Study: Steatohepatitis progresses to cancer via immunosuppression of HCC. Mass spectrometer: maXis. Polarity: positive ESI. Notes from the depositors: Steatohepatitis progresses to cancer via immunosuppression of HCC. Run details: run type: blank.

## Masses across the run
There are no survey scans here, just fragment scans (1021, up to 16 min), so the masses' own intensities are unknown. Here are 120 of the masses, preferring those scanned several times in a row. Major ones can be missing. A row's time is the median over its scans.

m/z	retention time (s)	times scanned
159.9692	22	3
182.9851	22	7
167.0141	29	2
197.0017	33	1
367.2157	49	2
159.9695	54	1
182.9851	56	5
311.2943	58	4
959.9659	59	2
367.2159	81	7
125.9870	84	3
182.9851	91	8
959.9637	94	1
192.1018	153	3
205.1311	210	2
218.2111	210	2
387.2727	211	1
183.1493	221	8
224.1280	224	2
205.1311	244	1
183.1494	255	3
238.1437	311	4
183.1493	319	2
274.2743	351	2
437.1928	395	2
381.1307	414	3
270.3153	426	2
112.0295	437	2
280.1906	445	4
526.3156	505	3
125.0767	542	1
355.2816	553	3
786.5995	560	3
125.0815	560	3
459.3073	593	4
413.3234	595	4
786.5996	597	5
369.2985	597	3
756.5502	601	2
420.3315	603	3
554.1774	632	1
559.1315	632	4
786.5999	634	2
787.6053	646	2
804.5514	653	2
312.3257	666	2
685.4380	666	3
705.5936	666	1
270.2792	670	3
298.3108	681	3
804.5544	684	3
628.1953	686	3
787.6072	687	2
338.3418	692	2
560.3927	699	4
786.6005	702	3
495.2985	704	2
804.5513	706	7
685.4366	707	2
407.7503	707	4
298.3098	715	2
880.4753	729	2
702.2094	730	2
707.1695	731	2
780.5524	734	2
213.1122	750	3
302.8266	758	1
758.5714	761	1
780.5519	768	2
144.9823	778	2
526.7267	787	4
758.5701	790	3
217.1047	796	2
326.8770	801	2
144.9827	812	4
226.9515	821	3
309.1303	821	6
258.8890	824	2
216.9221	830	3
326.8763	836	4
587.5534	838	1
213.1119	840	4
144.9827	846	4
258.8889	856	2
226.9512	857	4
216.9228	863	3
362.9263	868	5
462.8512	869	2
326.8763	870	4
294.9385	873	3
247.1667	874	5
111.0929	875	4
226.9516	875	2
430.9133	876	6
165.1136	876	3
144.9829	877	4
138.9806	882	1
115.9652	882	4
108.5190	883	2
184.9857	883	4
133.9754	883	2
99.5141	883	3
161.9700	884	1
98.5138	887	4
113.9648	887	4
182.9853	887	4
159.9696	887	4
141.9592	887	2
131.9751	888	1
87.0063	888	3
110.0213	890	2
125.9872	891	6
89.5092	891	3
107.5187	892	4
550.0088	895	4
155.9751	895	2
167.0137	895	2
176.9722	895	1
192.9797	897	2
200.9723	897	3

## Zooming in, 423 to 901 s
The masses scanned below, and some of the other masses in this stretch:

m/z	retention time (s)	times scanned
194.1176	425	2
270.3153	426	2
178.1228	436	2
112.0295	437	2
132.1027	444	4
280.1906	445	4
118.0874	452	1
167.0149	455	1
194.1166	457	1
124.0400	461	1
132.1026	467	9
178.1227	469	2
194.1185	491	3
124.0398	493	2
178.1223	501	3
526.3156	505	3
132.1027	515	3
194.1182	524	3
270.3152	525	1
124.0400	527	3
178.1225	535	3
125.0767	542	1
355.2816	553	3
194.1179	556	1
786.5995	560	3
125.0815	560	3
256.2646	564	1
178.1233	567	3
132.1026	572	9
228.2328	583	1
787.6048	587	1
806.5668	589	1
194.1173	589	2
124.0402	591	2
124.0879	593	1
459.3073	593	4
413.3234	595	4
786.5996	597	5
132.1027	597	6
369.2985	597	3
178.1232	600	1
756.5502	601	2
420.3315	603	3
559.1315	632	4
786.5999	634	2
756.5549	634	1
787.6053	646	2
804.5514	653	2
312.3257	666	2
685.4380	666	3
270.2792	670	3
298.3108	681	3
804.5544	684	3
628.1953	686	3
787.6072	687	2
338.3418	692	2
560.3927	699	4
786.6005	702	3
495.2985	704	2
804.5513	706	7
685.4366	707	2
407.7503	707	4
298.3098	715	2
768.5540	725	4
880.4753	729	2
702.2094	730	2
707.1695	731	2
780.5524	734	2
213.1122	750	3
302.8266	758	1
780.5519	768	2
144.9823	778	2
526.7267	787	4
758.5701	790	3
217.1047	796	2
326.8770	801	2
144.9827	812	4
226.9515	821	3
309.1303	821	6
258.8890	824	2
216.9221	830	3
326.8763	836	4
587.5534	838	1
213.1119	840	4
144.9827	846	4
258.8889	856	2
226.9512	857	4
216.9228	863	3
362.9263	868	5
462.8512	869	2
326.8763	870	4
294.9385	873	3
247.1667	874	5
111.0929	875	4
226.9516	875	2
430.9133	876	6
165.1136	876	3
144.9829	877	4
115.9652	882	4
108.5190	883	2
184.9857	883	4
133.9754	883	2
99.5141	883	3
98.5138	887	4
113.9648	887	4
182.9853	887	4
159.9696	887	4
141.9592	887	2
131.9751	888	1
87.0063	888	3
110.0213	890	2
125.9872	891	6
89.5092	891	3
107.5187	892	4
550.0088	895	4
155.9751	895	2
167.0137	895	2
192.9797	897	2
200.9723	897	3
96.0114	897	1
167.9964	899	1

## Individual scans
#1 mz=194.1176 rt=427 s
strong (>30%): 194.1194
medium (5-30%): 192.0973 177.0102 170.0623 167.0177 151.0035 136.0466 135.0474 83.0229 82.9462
Ion formula C11H16NO2+; adduct and structure open. A better scan would help confirm this.

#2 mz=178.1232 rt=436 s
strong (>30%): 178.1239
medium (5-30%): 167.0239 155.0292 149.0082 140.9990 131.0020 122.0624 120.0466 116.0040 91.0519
Ion formula C11H16NO+; adduct and structure open. A better scan would help confirm this.

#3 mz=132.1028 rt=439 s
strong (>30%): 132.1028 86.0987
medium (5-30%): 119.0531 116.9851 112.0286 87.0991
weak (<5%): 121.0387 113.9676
Ion formula C6H14NO2+; adduct and structure open. A better scan would help confirm this.

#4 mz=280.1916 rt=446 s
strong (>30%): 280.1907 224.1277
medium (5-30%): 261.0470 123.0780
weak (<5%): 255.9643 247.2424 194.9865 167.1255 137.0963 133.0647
Ion C16H26NO3+, likely [M+H]+ of C16H25NO3; structure open. A better scan would help confirm this. Estimated probability 0.74.
Peaks: m/z 133.0647 C9H9O+; m/z 137.0963 C9H13O+; m/z 224.1277 C12H18NO3+ (C4H8 lost); m/z 280.1907 precursor

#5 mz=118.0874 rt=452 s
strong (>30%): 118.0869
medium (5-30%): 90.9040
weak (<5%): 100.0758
Ion formula C5H12NO2+; adduct and structure open. A better scan would help confirm this.

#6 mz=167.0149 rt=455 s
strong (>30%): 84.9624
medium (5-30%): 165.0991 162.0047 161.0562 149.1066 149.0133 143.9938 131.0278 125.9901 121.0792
Probably not a sample metabolite as such: manganese adduct ion, MnC6H10NO+. Estimated probability 0.63.

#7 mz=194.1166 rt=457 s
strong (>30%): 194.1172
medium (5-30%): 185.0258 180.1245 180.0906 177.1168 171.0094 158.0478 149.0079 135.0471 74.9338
Best ion formula, uncertain: C11H16NO2+. A better scan would help confirm this.

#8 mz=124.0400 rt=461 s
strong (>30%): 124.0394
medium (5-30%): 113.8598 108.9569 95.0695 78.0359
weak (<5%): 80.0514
Ion formula C6H6NO2+; adduct and structure open. A better scan would help confirm this.

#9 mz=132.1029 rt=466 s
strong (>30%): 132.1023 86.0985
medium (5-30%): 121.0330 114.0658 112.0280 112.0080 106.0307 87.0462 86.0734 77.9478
Ion formula C6H14NO2+; adduct and structure open. A better scan would help confirm this.

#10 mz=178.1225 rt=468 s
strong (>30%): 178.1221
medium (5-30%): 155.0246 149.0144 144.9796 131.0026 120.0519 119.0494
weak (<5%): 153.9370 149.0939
Ion formula C11H16NO+; adduct and structure open. A better scan would help confirm this.

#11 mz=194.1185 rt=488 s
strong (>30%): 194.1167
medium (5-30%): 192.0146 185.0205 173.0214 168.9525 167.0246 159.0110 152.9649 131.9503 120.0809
Ion formula C11H16NO2+; adduct and structure open. A better scan would help confirm this.

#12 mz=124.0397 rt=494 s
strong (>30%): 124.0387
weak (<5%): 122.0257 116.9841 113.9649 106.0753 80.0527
Ion formula C6H6NO2+; adduct and structure open. A better scan would help confirm this.

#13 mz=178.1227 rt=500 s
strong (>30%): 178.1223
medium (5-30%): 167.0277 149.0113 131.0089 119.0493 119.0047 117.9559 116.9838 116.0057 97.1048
Ion formula C11H16NO+; adduct and structure open. A better scan would help confirm this.

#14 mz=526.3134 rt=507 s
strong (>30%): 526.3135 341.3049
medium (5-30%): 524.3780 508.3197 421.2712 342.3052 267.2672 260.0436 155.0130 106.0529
Ion formula C24H49NO9P+; adduct and structure open. Estimated probability 0.99. Class: Glycerophospholipids.
Peaks: m/z 267.2672 C18H35O+; m/z 341.3049 C21H41O3+; m/z 421.2712 C21H42O6P+; m/z 526.3135 precursor

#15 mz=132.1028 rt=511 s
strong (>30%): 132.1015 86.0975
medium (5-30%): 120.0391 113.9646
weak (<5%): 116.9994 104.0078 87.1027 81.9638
[M+H]+ of C6H13NO2; a weak lead is Leucine, CC(C)CC(N)C(=O)O or something close to it. Estimated probability 0.61.
Peaks: m/z 86.0975 C5H12N+ (CH2O2 lost); m/z 132.1015 precursor

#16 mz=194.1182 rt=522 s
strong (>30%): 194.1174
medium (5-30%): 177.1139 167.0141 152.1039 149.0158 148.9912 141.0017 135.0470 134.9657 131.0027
Best ion formula, uncertain: C11H16NO2+. A better scan would help confirm this.

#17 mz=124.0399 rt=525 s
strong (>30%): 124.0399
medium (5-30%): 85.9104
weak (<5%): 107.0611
Ion formula C6H6NO2+; adduct and structure open. A better scan would help confirm this.

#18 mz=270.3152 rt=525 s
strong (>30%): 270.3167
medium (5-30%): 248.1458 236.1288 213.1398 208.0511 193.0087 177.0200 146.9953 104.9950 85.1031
Best ion formula, uncertain: C18H40N+. A better scan would help confirm this.

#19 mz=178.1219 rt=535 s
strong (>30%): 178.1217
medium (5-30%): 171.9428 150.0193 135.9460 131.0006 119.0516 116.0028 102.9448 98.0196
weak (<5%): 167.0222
Ion formula C11H16NO+; adduct and structure open. A better scan would help confirm this.

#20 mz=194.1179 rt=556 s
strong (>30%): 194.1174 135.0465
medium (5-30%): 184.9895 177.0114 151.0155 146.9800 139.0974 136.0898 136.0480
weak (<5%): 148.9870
Ion formula C11H16NO2+; adduct and structure open. A better scan would help confirm this.

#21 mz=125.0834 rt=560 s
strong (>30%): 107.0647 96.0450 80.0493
Best ion formula, uncertain: C5H9N4+. A better scan would help confirm this.

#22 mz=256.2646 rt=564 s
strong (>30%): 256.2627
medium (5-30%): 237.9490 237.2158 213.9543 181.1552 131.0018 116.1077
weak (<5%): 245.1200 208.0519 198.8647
Best ion formula, uncertain: C16H34NO+. A better scan would help confirm this.

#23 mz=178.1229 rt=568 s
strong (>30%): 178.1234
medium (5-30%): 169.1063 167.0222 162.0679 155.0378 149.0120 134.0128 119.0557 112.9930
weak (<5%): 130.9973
Best ion formula, uncertain: C11H16NO+. A better scan would help confirm this.

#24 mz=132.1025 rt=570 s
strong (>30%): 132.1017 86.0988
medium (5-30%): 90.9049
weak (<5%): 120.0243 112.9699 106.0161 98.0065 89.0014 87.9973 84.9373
Ion formula C6H14NO2+; adduct and structure open. A better scan would help confirm this.

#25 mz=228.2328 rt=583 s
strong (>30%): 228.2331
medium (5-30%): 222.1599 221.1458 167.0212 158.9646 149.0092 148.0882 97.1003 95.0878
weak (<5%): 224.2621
Best ion formula, uncertain: C14H30NO+. A better scan would help confirm this.

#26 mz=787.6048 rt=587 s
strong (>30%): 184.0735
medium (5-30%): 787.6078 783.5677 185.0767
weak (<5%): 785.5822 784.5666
Ion formula C44H85NO8P+; adduct and structure open. What was isolated is the M+1 isotope of that ion. Estimated probability 0.93.

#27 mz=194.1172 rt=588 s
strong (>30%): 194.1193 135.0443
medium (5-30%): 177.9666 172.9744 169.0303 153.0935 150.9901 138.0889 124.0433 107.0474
Best ion formula, uncertain: C11H16NO2+.

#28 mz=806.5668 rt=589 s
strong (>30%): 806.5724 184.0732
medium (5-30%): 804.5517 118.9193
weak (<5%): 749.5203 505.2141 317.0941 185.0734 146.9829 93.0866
Probably PC 38:6, C46H80NO8P, as [M+H]+. Estimated probability 0.74.
Peaks: m/z 184.0732 C5H15NO4P+; m/z 806.5724 precursor

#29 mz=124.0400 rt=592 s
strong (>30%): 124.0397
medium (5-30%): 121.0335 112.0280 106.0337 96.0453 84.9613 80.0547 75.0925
Ion C6H6NO2+, likely [M+H]+ of C6H5NO2; structure open.

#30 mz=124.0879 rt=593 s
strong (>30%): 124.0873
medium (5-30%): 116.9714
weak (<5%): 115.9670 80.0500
Ion C6H10N3+, likely [M+H]+ of C6H9N3; structure open.

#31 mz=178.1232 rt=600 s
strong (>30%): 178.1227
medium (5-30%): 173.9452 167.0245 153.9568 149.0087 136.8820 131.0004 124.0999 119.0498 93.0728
Ion formula C11H16NO+; adduct and structure open. A better scan would help confirm this.

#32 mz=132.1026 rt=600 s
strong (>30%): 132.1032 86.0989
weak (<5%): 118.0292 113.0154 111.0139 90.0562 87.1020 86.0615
Ion formula C6H14NO2+; adduct and structure open. A better scan would help confirm this.

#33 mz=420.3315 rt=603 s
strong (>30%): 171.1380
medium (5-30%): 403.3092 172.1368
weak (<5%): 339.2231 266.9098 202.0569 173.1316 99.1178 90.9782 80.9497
[M+NH4]+ of C22H42O6; a weak lead is Triethylene glycol bis(2-ethylhexanoate), CCCCC(CC)C(=O)OCCOCCOCCOC(=O)C(CC)CCCC or something close to it. A better scan would help confirm this. Estimated probability 0.69.
Peaks: m/z 171.1380 C10H19O2+; m/z 403.3092 C22H43O6+ (NH3 lost)
Ranked candidates for C22H42O6 [M+NH4]+: Triethylene glycol bis(2-ethylhexanoate), CCCCC(CC)C(=O)OCCOCCOCCOC(=O)C(CC)CCCC 27%; none of these 73%

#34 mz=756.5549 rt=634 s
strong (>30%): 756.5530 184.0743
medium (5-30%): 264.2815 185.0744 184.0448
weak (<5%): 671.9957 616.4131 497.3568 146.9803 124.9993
Ion C42H79NO8P+, likely [M+H]+ of C42H78NO8P; structure open. Estimated probability 0.96.

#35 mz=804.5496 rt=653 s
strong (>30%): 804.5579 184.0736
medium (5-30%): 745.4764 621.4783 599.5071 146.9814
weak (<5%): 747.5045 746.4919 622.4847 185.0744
Ion formula C44H80NNaO8P+; adduct and structure open. Estimated probability 0.98. Class: Glycerophospholipids.
Peaks: m/z 146.9814 C2H5NaO4P+; m/z 745.4764 C41H71NaO8P+ (C3H9N lost); m/z 804.5579 precursor

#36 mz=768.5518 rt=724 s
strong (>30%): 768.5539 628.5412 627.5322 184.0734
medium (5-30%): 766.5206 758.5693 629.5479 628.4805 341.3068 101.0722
Ion formula C43H79NO8P+; adduct and structure open. Estimated probability 0.96. Class: Glycerophospholipids.
Peaks: m/z 184.0734 C5H15NO4P+; m/z 341.3068 C21H41O3+; m/z 627.5322 C41H71O4+; m/z 628.5412 C37H75NO4P+; m/z 768.5539 precursor

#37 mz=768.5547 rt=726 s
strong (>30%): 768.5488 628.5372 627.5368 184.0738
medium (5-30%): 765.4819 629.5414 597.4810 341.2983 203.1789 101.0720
Ion formula C43H79NO8P+; adduct and structure open. Estimated probability 0.99. Class: Glycerophospholipids.
Peaks: m/z 203.1789 C15H23+; m/z 627.5368 C41H71O4+; m/z 768.5488 precursor

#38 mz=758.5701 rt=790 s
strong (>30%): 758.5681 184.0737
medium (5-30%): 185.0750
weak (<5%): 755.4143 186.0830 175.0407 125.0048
PC 34:2, C42H80NO8P, [M+H]+; phosphatidylcholine by its class-specific fragments.

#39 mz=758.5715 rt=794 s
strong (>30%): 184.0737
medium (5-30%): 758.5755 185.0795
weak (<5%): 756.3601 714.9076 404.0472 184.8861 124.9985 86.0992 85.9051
[M+H]+ of PC 34:2, C42H80NO8P (rule-based lipid annotation).

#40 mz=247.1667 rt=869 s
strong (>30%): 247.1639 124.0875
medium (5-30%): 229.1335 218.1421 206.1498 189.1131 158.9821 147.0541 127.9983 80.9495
Ion formula C12H19N6+; adduct and structure open. Estimated probability 0.92.
Peaks: m/z 124.0875 C6H10N3+; m/z 189.1131 C10H13N4+ (C2H6N2 lost); m/z 218.1421 C11H16N5+ (CH3N lost); m/z 247.1639 precursor

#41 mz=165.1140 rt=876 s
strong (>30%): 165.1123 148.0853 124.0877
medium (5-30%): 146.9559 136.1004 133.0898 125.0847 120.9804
Ion formula C8H13N4+; adduct and structure open. Estimated probability 1.00.
Peaks: m/z 124.0877 C6H10N3+ (C2H3N lost); m/z 148.0853 C8H10N3+ (NH3 lost); m/z 165.1123 precursor

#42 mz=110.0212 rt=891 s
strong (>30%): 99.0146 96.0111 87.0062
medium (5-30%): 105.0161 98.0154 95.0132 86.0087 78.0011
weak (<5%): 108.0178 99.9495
No confident formula. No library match.

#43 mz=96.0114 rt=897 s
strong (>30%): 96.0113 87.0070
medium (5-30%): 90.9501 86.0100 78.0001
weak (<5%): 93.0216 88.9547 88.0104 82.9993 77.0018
Precursor loses H2O to 78.0001. No confident formula. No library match.

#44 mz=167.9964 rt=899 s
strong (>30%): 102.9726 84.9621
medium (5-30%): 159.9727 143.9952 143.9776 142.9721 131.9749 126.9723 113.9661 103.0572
Reads as inorganic or metal-containing ion. A better scan would help confirm this. Estimated probability 0.77.

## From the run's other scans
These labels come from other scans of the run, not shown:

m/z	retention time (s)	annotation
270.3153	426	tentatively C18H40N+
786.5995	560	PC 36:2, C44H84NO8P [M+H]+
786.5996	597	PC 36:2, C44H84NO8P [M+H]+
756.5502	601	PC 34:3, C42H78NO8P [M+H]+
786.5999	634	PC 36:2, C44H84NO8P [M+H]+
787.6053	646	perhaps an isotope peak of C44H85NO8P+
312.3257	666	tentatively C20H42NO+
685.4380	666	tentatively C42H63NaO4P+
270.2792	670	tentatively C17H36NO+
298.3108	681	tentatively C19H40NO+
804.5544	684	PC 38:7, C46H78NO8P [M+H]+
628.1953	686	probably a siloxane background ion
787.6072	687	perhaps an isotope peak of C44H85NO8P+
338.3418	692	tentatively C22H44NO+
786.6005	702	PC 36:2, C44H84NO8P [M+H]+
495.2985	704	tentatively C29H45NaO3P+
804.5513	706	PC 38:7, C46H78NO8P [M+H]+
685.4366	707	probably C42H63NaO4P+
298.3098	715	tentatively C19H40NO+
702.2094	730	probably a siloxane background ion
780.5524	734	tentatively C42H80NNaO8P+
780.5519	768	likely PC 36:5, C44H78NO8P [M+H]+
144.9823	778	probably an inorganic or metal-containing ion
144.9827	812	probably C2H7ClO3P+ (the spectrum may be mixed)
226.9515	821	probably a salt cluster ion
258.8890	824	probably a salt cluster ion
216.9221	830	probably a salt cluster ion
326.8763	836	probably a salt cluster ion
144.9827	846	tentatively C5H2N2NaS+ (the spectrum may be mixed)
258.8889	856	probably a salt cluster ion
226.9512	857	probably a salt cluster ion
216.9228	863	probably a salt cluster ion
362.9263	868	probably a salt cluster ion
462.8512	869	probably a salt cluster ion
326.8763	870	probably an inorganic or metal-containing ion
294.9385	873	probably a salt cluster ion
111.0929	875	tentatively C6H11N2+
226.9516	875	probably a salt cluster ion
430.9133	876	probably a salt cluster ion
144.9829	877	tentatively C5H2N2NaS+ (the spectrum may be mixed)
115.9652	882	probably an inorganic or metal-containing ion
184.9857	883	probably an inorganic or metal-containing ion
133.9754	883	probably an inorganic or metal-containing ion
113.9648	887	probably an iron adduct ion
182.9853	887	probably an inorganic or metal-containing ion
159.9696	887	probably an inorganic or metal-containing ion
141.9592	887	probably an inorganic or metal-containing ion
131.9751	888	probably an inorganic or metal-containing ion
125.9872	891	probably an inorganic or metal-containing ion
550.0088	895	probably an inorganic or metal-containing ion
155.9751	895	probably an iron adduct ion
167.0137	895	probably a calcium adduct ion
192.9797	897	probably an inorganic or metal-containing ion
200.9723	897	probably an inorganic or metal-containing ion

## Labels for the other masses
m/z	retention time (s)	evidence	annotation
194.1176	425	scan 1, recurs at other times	probably C11H16NO2+ (perhaps background, or a peak's tail)
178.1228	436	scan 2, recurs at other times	probably C11H16NO+ (perhaps background, or a peak's tail)
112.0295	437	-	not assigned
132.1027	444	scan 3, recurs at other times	probably C6H14NO2+ (perhaps background, or a peak's tail)
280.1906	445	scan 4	probably C16H25NO3 [M+H]+
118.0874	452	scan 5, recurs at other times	probably C5H12NO2+ (perhaps background, or a peak's tail)
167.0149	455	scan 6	probably a manganese adduct ion
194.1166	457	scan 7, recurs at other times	tentatively C11H16NO2+ (perhaps background, or a peak's tail)
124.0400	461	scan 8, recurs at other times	probably C6H6NO2+ (perhaps background, or a peak's tail)
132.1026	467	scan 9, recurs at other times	probably C6H14NO2+ (perhaps background, or a peak's tail)
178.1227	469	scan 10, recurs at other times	probably C11H16NO+ (perhaps background, or a peak's tail)
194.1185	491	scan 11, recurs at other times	probably C11H16NO2+ (perhaps background, or a peak's tail)
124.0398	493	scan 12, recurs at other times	probably C6H6NO2+ (perhaps background, or a peak's tail)
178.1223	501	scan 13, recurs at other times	probably C11H16NO+ (perhaps background, or a peak's tail)
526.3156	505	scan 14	C24H49NO9P+
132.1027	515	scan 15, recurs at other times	tentatively Leucine or an isomer, C6H13NO2 [M+H]+ (perhaps background, or a peak's tail)
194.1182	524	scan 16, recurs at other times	tentatively C11H16NO2+ (perhaps background, or a peak's tail)
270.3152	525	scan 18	tentatively C18H40N+
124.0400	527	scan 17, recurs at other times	probably C6H6NO2+ (perhaps background, or a peak's tail)
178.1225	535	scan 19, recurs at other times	probably C11H16NO+ (perhaps background, or a peak's tail)
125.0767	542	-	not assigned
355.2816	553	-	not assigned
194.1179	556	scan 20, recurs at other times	probably C11H16NO2+ (perhaps background, or a peak's tail)
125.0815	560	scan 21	tentatively C5H9N4+
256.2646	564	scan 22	tentatively C16H34NO+
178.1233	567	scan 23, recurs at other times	tentatively C11H16NO+ (perhaps background, or a peak's tail)
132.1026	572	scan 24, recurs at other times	probably C6H14NO2+ (perhaps background, or a peak's tail)
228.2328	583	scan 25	tentatively C14H30NO+
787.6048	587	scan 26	perhaps an isotope peak of C44H85NO8P+
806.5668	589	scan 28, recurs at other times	likely PC 38:6, C46H80NO8P [M+H]+ (perhaps background, or a peak's tail)
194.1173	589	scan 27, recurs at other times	tentatively C11H16NO2+ (perhaps background, or a peak's tail)
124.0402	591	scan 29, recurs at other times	probably C6H5NO2 [M+H]+ (perhaps background, or a peak's tail)
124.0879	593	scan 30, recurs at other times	probably C6H9N3 [M+H]+ (perhaps background, or a peak's tail)
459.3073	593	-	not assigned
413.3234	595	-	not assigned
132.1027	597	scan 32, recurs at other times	probably C6H14NO2+ (perhaps background, or a peak's tail)
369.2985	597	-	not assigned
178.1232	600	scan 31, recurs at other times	probably C11H16NO+ (perhaps background, or a peak's tail)
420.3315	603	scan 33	tentatively Triethylene glycol bis(2-ethylhexanoate) or an isomer, C22H42O6 [M+NH4]+, usually a lab contaminant
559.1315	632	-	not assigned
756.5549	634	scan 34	probably C42H78NO8P [M+H]+
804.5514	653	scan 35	C44H80NNaO8P+
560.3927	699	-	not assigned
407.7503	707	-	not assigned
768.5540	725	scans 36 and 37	C43H79NO8P+
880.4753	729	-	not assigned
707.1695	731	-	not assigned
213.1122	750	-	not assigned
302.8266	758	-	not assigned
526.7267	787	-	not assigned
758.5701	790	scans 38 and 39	PC 34:2, C42H80NO8P [M+H]+
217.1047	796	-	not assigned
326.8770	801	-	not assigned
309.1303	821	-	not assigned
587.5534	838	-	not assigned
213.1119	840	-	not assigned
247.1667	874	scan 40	C12H19N6+
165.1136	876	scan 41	C8H13N4+
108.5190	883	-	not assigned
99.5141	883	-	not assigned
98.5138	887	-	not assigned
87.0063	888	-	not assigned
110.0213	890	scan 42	not assigned
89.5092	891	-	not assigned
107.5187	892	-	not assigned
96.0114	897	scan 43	not assigned
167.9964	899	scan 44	probably an inorganic or metal-containing ion